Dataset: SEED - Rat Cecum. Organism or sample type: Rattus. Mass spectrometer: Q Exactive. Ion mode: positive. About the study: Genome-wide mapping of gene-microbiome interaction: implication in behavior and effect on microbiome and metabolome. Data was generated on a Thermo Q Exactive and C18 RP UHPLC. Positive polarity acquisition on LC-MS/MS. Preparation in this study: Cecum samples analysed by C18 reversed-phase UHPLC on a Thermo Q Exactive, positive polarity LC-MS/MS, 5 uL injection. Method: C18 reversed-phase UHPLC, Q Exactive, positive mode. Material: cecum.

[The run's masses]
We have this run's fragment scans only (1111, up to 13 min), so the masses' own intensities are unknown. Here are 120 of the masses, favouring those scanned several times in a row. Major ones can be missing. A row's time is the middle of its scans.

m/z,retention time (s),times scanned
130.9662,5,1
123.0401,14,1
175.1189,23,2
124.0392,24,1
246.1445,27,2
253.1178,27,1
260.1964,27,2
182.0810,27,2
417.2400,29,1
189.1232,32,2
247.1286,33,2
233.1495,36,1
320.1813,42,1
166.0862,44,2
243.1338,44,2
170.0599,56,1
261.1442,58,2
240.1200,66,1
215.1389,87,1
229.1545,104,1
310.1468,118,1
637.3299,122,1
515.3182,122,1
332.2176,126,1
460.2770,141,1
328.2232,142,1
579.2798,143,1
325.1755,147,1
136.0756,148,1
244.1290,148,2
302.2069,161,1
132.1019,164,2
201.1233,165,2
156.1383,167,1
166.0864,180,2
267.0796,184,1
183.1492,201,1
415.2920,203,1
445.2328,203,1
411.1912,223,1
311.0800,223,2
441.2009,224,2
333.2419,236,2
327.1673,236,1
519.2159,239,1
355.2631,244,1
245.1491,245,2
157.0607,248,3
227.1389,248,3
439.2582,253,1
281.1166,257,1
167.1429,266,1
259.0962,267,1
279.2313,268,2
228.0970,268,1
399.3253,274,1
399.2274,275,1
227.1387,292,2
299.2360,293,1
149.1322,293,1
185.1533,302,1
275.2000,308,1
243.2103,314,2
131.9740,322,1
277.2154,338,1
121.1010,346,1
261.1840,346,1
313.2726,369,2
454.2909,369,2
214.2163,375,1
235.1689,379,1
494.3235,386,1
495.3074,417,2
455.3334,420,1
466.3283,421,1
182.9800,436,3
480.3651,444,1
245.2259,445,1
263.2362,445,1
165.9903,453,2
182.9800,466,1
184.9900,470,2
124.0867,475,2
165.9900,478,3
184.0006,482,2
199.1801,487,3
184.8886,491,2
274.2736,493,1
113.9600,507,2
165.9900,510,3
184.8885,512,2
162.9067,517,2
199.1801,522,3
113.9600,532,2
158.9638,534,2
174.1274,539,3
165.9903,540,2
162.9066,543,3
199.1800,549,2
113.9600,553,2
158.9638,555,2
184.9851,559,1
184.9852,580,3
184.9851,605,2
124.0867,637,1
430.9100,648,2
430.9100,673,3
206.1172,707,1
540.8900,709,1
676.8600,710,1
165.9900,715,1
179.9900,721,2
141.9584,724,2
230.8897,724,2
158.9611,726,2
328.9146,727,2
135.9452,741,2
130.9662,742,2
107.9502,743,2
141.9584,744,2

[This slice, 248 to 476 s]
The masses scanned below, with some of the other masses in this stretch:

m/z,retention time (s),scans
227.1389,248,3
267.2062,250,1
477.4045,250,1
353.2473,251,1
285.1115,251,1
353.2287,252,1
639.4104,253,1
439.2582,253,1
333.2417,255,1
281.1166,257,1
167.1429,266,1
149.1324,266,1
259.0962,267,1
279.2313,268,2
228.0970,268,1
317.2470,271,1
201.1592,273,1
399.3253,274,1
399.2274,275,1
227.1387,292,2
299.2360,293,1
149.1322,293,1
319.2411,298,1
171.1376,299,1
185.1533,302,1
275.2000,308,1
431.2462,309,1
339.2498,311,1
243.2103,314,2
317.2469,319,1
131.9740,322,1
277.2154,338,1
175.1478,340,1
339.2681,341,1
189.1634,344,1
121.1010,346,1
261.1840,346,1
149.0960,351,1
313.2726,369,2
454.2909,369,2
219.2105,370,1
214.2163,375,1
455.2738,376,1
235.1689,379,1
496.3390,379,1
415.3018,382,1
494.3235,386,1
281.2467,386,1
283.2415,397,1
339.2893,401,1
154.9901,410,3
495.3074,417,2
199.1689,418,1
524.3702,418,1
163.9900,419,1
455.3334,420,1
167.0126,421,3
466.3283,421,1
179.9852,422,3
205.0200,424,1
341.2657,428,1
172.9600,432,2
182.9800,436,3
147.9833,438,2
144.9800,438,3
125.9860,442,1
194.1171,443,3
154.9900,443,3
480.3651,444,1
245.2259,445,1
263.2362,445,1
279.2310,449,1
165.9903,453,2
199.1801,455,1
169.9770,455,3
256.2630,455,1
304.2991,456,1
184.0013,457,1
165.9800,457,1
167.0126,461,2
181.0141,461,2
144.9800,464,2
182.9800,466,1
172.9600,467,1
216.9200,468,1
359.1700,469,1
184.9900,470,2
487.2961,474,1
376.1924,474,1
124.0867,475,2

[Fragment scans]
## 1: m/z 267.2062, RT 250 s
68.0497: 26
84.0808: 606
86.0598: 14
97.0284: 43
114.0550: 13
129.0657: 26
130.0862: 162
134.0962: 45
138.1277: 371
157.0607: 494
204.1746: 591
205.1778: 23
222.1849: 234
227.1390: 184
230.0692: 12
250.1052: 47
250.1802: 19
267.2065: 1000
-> Tentative composition C15H27N2O2+. Another ion of the same compound would help confirm this.
Peaks: 68.0497 = C4H6N+; 84.0808 = C5H10N+; 97.0284 = C5H5O2+; 129.0657 = C5H9N2O2+; 130.0862 = C6H12NO2+; 134.0962 = C9H12N+; 138.1277 = C9H16N+; 204.1746 = C14H22N+ (loss of CH5NO2); 222.1849 = C14H24NO+ (loss of CH3NO); 267.2065 = C15H27N2O2+ (precursor)

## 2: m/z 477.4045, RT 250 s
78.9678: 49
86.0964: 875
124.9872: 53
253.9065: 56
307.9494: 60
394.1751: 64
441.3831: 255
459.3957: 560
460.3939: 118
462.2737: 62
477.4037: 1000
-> Likely formula C29H52N2O3 ([M+H]+, ion C29H53N2O3+). Class: Steroids and steroid derivatives.
Possible structures for C29H52N2O3 [M+H]+ (probability): CC(CCC(=O)NCCCCCN)C1CCC2C3CC(O)C4CC(O)CCC4(C)C3CCC12C (in silico) (0.10); CC(CCC(=O)NCCCN(C)C)C1CCC2C3CCC4CC(O)CCC4(C)C3CC(O)C12C (0.05); something else (0.85)
Peaks: 86.0964 = C5H12N+; 441.3831 = C29H49N2O+ (loss of 2 H2O); 459.3957 = C29H51N2O2+ (loss of H2O); 477.4037 = C29H53N2O3+ (precursor)

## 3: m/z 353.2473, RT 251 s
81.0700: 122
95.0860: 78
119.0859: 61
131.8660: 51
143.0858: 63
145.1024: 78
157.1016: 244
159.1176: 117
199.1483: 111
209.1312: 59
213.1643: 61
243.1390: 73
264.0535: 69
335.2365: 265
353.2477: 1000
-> Composition C24H33O2+; not identified further. Class: Steroids and steroid derivatives.
Peaks: 81.0700 = C6H9+; 95.0860 = C7H11+; 119.0859 = C9H11+; 143.0858 = C11H11+; 157.1016 = C12H13+; 159.1176 = C12H15+; 199.1483 = C15H19+; 213.1643 = C16H21+; 335.2365 = C24H31O+ (loss of H2O); 353.2477 = C24H33O2+ (precursor)

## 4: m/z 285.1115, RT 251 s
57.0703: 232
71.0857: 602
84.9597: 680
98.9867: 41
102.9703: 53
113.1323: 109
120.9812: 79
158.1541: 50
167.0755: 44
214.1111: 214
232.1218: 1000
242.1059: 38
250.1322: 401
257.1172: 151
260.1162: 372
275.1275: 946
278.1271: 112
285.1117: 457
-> Probably not a sample metabolite as such: calcium adduct ion, CaC11H21N2O4+.

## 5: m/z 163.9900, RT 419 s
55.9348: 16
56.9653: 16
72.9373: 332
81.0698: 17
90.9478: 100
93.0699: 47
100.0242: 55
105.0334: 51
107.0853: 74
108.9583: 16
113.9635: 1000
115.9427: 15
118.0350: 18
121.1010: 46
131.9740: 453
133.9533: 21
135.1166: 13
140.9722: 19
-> Likely inorganic or metal-containing ion.

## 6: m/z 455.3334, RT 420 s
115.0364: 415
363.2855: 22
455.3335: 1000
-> Likely formula C24H48O6 ([M+Na]+, ion C24H48NaO6+).
Peaks: 115.0364 = C3H8NaO3+; 363.2855 = C21H40NaO3+ (loss of C3H8O3); 455.3335 = C24H48NaO6+ (precursor)

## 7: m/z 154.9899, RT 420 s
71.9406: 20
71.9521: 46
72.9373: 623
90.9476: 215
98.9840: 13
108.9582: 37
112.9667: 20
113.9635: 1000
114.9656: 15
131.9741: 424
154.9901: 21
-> Likely inorganic or metal-containing ion.

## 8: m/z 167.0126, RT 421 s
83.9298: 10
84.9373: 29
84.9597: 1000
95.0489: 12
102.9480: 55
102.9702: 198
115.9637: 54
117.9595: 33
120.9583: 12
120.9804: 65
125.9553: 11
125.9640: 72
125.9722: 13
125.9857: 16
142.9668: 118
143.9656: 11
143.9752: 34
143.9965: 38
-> Likely inorganic or metal-containing ion.

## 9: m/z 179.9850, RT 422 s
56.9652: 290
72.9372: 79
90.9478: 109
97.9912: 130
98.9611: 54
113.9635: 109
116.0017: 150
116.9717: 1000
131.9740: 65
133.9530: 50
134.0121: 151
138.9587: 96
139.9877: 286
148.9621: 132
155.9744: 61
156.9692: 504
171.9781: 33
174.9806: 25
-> Likely inorganic or metal-containing ion.

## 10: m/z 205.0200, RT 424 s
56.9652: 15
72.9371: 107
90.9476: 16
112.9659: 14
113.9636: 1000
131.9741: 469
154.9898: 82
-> Likely inorganic or metal-containing ion.

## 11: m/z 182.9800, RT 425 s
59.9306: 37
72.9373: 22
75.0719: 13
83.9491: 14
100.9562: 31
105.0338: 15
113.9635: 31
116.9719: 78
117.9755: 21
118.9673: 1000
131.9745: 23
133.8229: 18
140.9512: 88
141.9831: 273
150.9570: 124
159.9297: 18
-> Likely inorganic or metal-containing ion.

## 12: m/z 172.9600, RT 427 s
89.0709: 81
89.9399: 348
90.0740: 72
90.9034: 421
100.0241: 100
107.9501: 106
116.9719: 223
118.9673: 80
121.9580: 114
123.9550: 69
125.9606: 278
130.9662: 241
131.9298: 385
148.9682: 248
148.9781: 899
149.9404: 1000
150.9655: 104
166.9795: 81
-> Likely inorganic or metal-containing ion.

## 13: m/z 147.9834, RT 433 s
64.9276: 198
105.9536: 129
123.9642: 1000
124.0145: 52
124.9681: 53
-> Likely inorganic or metal-containing ion.

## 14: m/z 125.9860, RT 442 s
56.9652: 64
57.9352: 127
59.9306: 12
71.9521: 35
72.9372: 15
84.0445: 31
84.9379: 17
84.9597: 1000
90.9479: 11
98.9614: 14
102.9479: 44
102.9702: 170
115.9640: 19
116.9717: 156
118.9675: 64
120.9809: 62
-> Likely inorganic or metal-containing ion.

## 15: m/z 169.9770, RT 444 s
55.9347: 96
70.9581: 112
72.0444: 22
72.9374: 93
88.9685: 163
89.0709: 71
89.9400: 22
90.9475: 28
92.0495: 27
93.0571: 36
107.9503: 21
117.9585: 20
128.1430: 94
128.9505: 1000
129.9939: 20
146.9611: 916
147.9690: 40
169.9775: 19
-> Likely inorganic or metal-containing ion.

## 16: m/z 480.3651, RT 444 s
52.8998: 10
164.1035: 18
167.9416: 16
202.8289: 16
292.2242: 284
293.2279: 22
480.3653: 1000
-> Tentative composition C26H51NNaO5+.
Peaks: 164.1035 = C8H15NNaO+; 292.2242 = C16H31NNaO2+; 480.3653 = C26H51NNaO5+ (precursor)

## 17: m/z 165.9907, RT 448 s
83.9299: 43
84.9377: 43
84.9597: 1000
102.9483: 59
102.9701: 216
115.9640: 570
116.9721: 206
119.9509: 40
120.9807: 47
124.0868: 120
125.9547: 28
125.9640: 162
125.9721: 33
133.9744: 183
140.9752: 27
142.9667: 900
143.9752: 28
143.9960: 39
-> Likely inorganic or metal-containing ion.

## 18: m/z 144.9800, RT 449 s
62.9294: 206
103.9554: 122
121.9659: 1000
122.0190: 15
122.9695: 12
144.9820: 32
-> Likely inorganic or metal-containing ion. A better scan would help confirm this.

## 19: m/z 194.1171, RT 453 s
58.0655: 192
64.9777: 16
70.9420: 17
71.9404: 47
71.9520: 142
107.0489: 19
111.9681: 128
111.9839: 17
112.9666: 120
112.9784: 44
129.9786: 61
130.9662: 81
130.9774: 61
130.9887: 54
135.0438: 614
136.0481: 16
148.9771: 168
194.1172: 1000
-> Likely formula C11H16NO2 ([M]+, ion C11H16NO2+).
Possible structures for C11H16NO2 [M]+ (probability): (4-carboxyphenyl)methyl-trimethylazanium, C[N+](C)(C)Cc1ccc(C(=O)O)cc1 (0.53); something else (0.47)
Peaks: 58.0655 = C3H8N+; 135.0438 = C8H7O2+ (loss of C3H9N); 194.1172 = C11H16NO2+ (precursor)

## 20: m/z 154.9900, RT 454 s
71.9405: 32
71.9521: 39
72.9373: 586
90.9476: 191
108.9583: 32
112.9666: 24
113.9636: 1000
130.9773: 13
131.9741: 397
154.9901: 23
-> Likely inorganic or metal-containing ion.

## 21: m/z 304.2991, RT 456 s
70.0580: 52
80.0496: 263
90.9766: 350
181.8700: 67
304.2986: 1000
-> Composition C21H38N+; not identified further.

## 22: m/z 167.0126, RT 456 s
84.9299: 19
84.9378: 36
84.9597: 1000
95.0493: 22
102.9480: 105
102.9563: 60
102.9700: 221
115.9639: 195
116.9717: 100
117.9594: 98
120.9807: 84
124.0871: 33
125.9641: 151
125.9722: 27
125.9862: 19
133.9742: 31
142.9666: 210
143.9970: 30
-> Likely inorganic or metal-containing ion.

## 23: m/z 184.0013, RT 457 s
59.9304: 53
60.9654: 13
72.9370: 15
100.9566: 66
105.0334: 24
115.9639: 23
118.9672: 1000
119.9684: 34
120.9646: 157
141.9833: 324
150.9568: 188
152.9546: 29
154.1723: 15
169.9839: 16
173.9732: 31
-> Likely inorganic or metal-containing ion.

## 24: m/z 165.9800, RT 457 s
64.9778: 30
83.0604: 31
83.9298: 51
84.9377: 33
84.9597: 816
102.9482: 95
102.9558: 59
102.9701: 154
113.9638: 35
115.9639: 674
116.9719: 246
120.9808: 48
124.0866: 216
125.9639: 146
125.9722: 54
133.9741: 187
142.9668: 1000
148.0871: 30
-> Likely inorganic or metal-containing ion.

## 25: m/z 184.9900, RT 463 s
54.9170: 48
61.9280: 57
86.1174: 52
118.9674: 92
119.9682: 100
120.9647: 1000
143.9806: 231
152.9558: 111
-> Likely inorganic or metal-containing ion.

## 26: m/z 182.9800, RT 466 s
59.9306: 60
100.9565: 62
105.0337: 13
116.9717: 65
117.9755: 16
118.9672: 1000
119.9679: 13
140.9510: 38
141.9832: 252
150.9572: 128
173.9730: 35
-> Likely inorganic or metal-containing ion.

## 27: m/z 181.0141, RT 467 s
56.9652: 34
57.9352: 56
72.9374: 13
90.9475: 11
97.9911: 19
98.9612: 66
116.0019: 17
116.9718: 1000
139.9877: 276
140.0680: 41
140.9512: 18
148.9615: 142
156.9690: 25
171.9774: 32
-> Likely inorganic or metal-containing ion.

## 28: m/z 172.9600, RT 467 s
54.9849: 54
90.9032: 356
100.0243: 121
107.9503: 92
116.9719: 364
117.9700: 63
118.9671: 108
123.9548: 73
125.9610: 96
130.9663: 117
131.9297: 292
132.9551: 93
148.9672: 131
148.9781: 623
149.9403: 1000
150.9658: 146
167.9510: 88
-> Likely inorganic or metal-containing ion.

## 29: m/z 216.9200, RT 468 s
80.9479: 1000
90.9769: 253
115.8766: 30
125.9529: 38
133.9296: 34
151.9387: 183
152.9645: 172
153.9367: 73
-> Likely inorganic or metal-containing ion.

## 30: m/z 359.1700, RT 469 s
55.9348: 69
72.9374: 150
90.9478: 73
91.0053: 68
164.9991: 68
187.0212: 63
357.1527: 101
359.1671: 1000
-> Probably not a sample metabolite as such: iron adduct ion, FeC17H35O2S+. A better scan would help confirm this.

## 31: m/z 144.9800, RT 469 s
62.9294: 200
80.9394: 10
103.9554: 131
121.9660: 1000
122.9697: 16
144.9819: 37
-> Likely inorganic or metal-containing ion. A better scan would help confirm this.

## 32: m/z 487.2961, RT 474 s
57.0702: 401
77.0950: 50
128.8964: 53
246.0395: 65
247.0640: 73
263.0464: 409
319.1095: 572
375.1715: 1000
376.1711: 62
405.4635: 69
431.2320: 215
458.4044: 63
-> Tentatively CC(C)(C)c1cc2c(c(C(C)(C)C)c1)OP(=O)(O)Oc1c(cc(C(C)(C)C)cc1C(C)(C)C)C2 (C29H43O4P, [M+H]+). Class: Organic phosphoric acids and derivatives.
Possible structures for C29H43O4P [M+H]+ (probability): CC(C)(C)c1cc2c(c(C(C)(C)C)c1)OP(=O)(O)Oc1c(cc(C(C)(C)C)cc1C(C)(C)C)C2 (0.52); CC(C)(C)c1ccc2c(C(C)(C)C)c1Cc1c(C(C)(C)C)ccc(c1C(C)(C)C)OP(=O)(O)O2 (0.04); COP1(=O)Oc2c(cc(C(C)(C)C)cc2C(C)(C)C)-c2cc(C(C)(C)C)cc(C(C)(C)C)c2O1 (0.04); CC(C)(C)c1cc2c(c(C(C)(C)C)c1)Cc1c(cc(C(C)(C)C)cc1C(C)(C)C)OP(=O)(O)O2 (0.04); something else (0.36)
Peaks: 57.0702 = C4H9+; 263.0464 = C13H12O4P+; 319.1095 = C17H20O4P+; 375.1715 = C21H28O4P+

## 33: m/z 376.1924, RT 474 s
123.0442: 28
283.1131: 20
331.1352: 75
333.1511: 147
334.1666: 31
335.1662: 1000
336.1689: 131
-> Tentative formulas, best first: C21H30NO3S+, score 0.09.

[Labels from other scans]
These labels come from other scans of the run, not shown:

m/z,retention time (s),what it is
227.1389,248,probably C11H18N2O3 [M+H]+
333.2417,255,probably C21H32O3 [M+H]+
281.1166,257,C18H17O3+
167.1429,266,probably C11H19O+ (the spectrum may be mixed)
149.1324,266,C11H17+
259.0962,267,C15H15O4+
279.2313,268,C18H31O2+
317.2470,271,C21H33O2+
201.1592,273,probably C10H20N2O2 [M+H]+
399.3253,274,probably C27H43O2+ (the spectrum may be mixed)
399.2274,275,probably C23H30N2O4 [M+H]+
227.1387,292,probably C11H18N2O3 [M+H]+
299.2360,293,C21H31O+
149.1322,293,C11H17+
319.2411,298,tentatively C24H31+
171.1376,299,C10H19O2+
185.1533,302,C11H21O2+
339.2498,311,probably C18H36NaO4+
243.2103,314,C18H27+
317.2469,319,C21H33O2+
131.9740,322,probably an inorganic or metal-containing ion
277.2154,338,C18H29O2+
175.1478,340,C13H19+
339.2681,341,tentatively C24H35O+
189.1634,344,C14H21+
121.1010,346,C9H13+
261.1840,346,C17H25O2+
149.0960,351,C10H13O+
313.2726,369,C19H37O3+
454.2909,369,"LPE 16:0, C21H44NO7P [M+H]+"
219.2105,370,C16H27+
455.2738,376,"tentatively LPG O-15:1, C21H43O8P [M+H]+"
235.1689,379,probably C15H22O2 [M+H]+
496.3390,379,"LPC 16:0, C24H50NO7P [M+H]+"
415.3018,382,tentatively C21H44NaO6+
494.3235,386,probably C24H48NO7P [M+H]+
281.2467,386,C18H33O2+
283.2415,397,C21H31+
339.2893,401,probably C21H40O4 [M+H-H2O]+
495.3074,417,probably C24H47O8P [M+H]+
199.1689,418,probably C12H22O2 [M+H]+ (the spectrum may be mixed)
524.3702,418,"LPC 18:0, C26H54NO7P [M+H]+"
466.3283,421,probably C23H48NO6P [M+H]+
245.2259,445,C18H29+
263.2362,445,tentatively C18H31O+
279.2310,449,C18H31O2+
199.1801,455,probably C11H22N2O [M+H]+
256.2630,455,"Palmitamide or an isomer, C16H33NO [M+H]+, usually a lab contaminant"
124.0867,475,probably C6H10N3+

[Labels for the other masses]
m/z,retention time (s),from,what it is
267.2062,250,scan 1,tentatively C15H27N2O2+
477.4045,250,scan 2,probably C29H52N2O3 [M+H]+
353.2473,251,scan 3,C24H33O2+
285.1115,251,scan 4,probably a calcium adduct ion
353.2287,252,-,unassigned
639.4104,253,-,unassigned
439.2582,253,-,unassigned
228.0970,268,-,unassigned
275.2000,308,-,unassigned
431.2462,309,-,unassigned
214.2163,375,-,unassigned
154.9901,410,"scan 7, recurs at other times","probably an inorganic or metal-containing ion (perhaps background, or a peak's tail)"
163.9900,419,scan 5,probably an inorganic or metal-containing ion
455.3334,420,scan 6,probably C24H48O6 [M+Na]+
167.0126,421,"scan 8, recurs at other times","probably an inorganic or metal-containing ion (perhaps background, or a peak's tail)"
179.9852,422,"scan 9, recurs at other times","probably an inorganic or metal-containing ion (perhaps background, or a peak's tail)"
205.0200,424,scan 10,probably an inorganic or metal-containing ion
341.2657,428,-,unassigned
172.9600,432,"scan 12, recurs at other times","probably an inorganic or metal-containing ion (perhaps background, or a peak's tail)"
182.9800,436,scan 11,probably an inorganic or metal-containing ion
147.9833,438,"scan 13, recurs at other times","probably an inorganic or metal-containing ion (perhaps background, or a peak's tail)"
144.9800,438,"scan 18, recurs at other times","probably an inorganic or metal-containing ion (perhaps background, or a peak's tail)"
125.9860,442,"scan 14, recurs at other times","probably an inorganic or metal-containing ion (perhaps background, or a peak's tail)"
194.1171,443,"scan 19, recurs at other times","probably C11H16NO2 [M]+ (perhaps background, or a peak's tail)"
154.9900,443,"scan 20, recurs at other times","probably an inorganic or metal-containing ion (perhaps background, or a peak's tail)"
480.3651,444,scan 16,tentatively C26H51NNaO5+
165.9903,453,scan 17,probably an inorganic or metal-containing ion
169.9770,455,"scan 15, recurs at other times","probably an inorganic or metal-containing ion (perhaps background, or a peak's tail)"
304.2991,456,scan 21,probably C21H38N+
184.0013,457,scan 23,probably an inorganic or metal-containing ion
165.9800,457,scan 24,probably an inorganic or metal-containing ion
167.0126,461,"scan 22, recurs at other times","probably an inorganic or metal-containing ion (perhaps background, or a peak's tail)"
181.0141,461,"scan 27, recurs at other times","probably an inorganic or metal-containing ion (perhaps background, or a peak's tail)"
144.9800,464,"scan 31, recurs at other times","probably an inorganic or metal-containing ion (perhaps background, or a peak's tail)"
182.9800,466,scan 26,probably an inorganic or metal-containing ion
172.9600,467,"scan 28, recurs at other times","probably an inorganic or metal-containing ion (perhaps background, or a peak's tail)"
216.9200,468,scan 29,probably an inorganic or metal-containing ion
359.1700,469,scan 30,probably an iron adduct ion
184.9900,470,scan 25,probably an inorganic or metal-containing ion
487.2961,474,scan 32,"tentatively CC(C)(C)c1cc2c(c(C(C)(C)C)c1)OP(=O)(O)Oc1c(cc(C(C)(C)C)cc1C(C)(C)C)C2, C29H43O4P [M+H]+, usually a lab contaminant"
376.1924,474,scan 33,unassigned